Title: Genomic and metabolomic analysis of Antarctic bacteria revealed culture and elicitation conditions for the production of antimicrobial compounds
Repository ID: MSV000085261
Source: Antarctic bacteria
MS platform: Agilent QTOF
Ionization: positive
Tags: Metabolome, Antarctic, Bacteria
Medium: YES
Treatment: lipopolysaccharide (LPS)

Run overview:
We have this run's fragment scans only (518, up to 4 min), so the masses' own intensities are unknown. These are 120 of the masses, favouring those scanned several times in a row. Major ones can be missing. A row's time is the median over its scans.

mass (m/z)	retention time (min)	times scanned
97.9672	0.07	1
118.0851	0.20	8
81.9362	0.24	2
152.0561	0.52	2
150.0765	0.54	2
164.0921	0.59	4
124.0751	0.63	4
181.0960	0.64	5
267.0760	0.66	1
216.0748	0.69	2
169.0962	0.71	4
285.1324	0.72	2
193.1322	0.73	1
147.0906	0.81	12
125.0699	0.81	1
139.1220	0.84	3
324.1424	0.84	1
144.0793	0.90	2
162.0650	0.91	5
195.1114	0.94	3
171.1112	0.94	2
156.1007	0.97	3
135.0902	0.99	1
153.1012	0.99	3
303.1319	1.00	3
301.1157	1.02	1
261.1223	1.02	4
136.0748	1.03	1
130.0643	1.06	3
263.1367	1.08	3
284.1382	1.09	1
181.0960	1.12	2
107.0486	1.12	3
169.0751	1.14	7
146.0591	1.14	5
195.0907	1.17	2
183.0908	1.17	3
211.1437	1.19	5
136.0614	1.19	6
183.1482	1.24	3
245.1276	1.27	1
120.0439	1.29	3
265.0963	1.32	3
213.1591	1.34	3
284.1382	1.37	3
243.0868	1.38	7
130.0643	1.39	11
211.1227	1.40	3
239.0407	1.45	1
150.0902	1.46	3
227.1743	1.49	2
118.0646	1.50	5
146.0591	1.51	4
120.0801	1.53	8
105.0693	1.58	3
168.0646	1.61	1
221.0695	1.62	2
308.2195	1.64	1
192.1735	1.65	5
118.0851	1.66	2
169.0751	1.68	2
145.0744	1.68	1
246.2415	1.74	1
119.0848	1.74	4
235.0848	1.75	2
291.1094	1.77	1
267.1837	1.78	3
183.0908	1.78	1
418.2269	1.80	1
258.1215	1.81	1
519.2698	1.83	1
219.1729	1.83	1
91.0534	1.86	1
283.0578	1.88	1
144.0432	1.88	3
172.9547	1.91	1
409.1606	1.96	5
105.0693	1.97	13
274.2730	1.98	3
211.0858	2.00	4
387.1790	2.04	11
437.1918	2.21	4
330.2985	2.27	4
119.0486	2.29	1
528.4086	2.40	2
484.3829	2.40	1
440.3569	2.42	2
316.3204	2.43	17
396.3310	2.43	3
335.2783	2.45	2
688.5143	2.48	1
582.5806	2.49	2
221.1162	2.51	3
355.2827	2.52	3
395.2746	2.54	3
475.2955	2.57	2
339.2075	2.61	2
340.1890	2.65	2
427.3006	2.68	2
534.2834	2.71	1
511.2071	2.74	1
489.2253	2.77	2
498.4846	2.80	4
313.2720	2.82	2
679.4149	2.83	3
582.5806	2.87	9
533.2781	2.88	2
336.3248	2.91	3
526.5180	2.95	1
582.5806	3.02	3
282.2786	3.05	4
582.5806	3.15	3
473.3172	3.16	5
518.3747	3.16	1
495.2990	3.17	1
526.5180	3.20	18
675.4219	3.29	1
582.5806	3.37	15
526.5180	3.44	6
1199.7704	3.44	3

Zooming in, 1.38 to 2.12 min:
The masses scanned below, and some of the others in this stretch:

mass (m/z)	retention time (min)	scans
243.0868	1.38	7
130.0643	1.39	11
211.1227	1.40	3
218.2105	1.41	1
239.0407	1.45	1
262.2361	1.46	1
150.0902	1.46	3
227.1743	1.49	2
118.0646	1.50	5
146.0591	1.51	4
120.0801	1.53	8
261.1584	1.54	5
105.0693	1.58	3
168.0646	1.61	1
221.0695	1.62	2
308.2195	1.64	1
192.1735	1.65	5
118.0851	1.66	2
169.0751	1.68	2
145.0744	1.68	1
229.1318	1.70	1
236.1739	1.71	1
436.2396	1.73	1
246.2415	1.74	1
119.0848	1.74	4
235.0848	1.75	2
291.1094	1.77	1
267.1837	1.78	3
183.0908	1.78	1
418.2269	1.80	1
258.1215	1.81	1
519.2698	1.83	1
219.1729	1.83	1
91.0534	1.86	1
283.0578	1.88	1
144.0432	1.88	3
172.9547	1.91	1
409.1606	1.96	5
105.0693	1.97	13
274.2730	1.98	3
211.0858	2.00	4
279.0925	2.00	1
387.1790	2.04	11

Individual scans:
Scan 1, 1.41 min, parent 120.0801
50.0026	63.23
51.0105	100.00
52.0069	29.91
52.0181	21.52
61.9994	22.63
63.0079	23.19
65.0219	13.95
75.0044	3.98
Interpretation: Composition C8H10N+; not identified further. Estimated probability 0.99.
Fragment ions:
m/z 50.0026 C3N+ loss of C5H10
m/z 52.0181 C3H2N+ loss of C5H8

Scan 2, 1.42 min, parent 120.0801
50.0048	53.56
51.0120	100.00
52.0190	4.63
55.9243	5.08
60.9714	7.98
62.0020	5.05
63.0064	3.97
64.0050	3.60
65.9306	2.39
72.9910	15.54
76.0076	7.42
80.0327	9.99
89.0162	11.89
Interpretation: Ion formula probably C8H10N+. This scan alone may not settle the call. Some main peaks are unassigned, so the spectrum may be mixed.

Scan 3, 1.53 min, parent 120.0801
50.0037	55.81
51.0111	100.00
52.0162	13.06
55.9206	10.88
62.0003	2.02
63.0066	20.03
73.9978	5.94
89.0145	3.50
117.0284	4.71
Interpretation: Composition C8H10N+; not identified further. Estimated probability 0.99.
Fragment ions:
m/z 50.0037 C3N+ loss of C5H10

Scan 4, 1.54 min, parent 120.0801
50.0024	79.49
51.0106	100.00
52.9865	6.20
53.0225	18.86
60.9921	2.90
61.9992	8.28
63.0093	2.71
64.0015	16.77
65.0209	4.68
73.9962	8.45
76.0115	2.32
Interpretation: Composition C8H10N+; not identified further. Estimated probability 0.99.
Fragment ions:
m/z 50.0024 C3N+ loss of C5H10

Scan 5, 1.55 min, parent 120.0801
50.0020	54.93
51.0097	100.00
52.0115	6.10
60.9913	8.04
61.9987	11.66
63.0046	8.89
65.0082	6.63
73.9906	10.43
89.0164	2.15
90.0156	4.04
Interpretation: Composition C8H10N+; not identified further. Estimated probability 0.99.
Fragment ions:
m/z 50.0020 C3N+ loss of C5H10

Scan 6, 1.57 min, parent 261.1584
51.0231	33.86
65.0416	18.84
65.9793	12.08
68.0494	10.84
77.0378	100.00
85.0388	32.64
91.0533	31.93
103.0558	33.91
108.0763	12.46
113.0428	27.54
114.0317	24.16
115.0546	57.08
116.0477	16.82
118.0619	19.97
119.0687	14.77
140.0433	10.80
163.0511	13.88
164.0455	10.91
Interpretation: Likely formula C15H20N2O2 ([M+H]+, ion C15H21N2O2+). This scan alone may not settle the call. Estimated probability 0.74.
Fragment ions:
m/z 51.0231 C4H3+
m/z 68.0494 C4H6N+ loss of C11H15NO2
m/z 77.0378 C6H5+ loss of C9H16N2O2
m/z 85.0388 C3H5N2O+ loss of C12H16O
m/z 91.0533 C7H7+ loss of C8H14N2O2
m/z 115.0546 C9H7+ loss of C6H14N2O2
m/z 116.0477 C8H6N+ loss of C7H15NO2
m/z 163.0511 C8H7N2O2+ loss of C7H14

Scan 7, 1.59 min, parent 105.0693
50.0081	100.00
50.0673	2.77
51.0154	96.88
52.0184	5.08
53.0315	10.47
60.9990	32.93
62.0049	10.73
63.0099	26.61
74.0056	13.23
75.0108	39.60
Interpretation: Composition C8H9+; not identified further. Some main peaks are unassigned, so the spectrum may be mixed.

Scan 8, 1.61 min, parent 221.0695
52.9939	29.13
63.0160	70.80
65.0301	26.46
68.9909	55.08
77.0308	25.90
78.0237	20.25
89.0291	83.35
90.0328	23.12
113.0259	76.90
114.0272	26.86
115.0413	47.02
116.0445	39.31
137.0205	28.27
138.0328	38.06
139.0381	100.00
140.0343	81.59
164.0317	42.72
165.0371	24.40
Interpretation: Composition C14H9N2O+; not identified further. This scan alone may not settle the call. Some main peaks are unassigned, so the spectrum may be mixed.

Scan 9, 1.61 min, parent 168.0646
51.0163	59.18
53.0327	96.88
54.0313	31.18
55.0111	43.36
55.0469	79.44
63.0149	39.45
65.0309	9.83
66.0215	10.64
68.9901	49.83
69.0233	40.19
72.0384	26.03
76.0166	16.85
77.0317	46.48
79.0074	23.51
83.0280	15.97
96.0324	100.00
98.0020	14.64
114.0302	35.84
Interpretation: Ion formula probably C8H10NO3+. This scan alone may not settle the call. Some main peaks are unassigned, so the spectrum may be mixed.

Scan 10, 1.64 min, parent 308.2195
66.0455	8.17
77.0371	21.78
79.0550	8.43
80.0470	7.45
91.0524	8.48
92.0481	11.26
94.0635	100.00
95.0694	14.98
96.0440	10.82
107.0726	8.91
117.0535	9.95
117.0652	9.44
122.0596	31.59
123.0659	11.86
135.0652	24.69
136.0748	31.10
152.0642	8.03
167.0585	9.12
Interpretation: Ion formula probably C18H30NO3+. Estimated probability 0.58.
Fragment ions:
m/z 77.0371 C6H5+
m/z 79.0550 C6H7+
m/z 91.0524 C7H7+
m/z 92.0481 C6H6N+
m/z 94.0635 C6H8N+
m/z 96.0440 C5H6NO+
m/z 117.0535 C5H9O3+ loss of C13H21N
m/z 122.0596 C7H8NO+ loss of C11H22O2
m/z 136.0748 C8H10NO+ loss of C10H20O2

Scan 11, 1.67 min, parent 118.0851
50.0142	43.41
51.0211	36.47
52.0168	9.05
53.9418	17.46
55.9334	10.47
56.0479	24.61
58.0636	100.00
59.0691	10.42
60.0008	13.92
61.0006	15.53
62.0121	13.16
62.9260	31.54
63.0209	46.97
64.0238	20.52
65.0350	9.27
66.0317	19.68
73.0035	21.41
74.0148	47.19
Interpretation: Ion formula probably C5H12NO2+. Some main peaks are unassigned, so the spectrum may be mixed.

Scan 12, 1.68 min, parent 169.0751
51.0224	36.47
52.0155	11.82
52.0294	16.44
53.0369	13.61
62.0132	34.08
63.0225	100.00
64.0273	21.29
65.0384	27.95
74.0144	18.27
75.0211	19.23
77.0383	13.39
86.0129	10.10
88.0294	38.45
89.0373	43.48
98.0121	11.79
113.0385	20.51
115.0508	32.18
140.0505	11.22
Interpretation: Tentatively Norharman, c1ccc2c(c1)[nH]c1cnccc12 (C11H8N2, [M+H]+). Estimated probability 0.52.
Fragment ions:
m/z 51.0224 C4H3+ loss of C7H6N2
m/z 53.0369 C4H5+ loss of C7H4N2
m/z 63.0225 C5H3+ loss of C6H6N2
m/z 65.0384 C5H5+ loss of C6H4N2
m/z 77.0383 C6H5+ loss of C5H4N2
m/z 89.0373 C7H5+ loss of C4H4N2
m/z 113.0385 C9H5+ loss of C2H4N2
m/z 140.0505 C10H6N+ loss of CH3N
Candidates for C11H8N2 [M+H]+, with the chance of each:
Norharman, c1ccc2c(c1)[nH]c1cnccc12, p=0.52
C1=Cc2c[nH]c3cccc(c23)C=N1, p=0.04
something else, p=0.44

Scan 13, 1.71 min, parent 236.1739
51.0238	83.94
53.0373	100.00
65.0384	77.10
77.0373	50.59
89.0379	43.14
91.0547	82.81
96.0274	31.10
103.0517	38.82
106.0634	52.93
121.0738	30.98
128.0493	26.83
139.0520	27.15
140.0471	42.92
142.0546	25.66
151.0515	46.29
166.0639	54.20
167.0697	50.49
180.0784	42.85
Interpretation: Ion formula probably C13H22N3O+. Another ion of the same compound would help confirm this. Some main peaks are unassigned, so the spectrum may be mixed.

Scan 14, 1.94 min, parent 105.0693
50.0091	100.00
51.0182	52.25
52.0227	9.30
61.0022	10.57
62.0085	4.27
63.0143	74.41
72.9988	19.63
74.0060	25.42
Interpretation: Composition C8H9+; not identified further. Some main peaks are unassigned, so the spectrum may be mixed.

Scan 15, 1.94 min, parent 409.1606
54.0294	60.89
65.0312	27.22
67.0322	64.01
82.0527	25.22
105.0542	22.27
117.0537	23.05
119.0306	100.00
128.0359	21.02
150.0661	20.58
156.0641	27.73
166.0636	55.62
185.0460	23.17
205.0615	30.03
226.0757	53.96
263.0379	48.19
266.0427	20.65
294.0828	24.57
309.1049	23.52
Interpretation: Fragments with one fitting formula: 117.0537 C5H9O3+, 105.0542 C4H9O3+. Formula: undetermined. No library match.

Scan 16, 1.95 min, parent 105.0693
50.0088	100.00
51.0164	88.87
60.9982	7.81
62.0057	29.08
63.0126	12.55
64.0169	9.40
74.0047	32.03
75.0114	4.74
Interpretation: Composition C8H9+; not identified further. Some main peaks are unassigned, so the spectrum may be mixed.

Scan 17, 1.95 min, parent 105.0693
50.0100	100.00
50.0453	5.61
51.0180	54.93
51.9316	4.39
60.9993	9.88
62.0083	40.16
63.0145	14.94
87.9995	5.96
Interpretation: Composition C8H9+; not identified further. Some main peaks are unassigned, so the spectrum may be mixed.

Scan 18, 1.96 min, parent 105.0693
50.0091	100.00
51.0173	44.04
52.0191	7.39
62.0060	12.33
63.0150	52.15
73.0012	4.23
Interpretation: Composition C8H9+; not identified further. Some main peaks are unassigned, so the spectrum may be mixed.

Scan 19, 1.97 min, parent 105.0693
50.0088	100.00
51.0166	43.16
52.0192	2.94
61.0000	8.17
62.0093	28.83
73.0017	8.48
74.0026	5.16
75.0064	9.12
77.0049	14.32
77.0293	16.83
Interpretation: Composition C8H9+; not identified further. Some main peaks are unassigned, so the spectrum may be mixed.

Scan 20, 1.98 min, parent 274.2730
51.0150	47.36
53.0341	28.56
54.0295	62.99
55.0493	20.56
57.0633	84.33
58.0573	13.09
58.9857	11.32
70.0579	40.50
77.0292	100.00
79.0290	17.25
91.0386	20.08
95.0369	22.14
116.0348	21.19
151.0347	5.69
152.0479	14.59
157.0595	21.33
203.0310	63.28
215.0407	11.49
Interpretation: Ion formula probably C16H36NO2+. This scan alone may not settle the call. Some main peaks are unassigned, so the spectrum may be mixed.

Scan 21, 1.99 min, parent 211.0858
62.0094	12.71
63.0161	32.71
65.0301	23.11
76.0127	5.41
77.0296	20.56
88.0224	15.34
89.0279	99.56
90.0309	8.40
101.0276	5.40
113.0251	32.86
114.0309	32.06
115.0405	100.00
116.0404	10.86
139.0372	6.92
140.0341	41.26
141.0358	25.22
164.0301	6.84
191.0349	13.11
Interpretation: Ion formula probably C13H11N2O+. This scan alone may not settle the call. Some main peaks are unassigned, so the spectrum may be mixed.

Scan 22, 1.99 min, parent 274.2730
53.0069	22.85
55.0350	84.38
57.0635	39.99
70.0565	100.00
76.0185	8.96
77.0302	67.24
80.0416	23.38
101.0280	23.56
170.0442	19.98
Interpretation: Ion formula probably C16H36NO2+. This scan alone may not settle the call. Some main peaks are unassigned, so the spectrum may be mixed.

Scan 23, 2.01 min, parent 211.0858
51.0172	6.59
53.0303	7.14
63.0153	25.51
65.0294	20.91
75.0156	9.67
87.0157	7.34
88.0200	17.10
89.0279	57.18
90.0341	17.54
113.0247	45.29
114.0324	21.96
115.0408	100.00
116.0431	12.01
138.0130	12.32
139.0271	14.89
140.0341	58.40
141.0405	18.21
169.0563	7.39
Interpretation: Ion formula probably C13H11N2O+. This scan alone may not settle the call. Some main peaks are unassigned, so the spectrum may be mixed.

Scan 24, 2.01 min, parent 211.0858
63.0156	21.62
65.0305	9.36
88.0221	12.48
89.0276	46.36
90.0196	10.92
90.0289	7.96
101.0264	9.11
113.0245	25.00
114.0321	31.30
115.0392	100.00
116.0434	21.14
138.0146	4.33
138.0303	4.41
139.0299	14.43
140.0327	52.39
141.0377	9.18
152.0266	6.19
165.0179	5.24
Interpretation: Ion formula probably C13H11N2O+. This scan alone may not settle the call. Some main peaks are unassigned, so the spectrum may be mixed.

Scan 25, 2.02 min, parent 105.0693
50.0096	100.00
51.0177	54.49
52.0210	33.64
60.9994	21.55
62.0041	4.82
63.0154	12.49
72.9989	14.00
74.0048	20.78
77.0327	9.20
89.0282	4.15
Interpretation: Composition C8H9+; not identified further. Some main peaks are unassigned, so the spectrum may be mixed.

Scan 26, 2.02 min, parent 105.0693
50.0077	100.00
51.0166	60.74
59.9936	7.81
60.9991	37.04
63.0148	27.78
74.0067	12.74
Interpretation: Composition C8H9+; not identified further. Some main peaks are unassigned, so the spectrum may be mixed.

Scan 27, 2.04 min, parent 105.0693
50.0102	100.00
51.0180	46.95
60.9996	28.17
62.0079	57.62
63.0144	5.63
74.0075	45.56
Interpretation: Composition C8H9+; not identified further. Some main peaks are unassigned, so the spectrum may be mixed.

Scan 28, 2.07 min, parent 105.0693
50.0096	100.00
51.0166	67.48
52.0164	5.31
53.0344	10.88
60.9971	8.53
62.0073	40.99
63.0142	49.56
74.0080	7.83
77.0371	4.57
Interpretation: Composition C8H9+; not identified further. Some main peaks are unassigned, so the spectrum may be mixed.

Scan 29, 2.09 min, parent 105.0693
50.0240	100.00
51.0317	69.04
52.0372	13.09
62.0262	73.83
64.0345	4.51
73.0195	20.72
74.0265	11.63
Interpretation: Ion formula probably C8H9+. Some main peaks are unassigned, so the spectrum may be mixed.

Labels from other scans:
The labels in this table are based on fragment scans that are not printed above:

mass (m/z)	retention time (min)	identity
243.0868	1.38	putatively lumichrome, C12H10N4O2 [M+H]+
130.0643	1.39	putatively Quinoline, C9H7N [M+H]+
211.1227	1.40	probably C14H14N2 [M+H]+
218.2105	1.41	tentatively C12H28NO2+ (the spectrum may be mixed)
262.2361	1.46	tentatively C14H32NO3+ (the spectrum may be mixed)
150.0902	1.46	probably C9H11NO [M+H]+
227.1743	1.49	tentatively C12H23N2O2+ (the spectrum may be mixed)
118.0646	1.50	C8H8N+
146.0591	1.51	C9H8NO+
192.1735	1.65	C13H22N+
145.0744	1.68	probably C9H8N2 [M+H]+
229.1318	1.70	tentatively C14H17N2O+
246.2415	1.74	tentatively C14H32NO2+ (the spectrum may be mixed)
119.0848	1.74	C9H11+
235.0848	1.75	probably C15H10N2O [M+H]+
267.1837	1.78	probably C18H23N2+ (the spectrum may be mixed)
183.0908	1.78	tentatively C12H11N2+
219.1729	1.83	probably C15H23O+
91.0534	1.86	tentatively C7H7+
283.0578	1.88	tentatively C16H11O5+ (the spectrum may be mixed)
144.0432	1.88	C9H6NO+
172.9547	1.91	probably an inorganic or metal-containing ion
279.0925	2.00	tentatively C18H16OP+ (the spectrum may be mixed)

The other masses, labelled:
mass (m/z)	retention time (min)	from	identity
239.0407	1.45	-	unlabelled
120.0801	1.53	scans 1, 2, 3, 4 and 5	C8H10N+
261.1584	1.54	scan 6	probably C15H20N2O2 [M+H]+
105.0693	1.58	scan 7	probably C8H9+ (the spectrum may be mixed)
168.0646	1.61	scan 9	tentatively C8H10NO3+ (the spectrum may be mixed)
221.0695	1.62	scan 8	probably C14H9N2O+ (the spectrum may be mixed)
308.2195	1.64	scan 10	tentatively C18H30NO3+
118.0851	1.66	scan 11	tentatively C5H12NO2+ (the spectrum may be mixed)
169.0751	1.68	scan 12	tentatively Norharman, C11H8N2 [M+H]+
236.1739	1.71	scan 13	tentatively C13H22N3O+ (the spectrum may be mixed)
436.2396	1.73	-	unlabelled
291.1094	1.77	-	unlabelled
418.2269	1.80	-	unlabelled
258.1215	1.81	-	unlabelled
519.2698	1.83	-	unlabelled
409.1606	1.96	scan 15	unlabelled
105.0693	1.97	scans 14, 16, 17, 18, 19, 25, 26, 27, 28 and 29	probably C8H9+ (the spectrum may be mixed)
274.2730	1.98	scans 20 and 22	tentatively C16H36NO2+ (the spectrum may be mixed)
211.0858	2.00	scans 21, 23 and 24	tentatively C13H11N2O+ (the spectrum may be mixed)
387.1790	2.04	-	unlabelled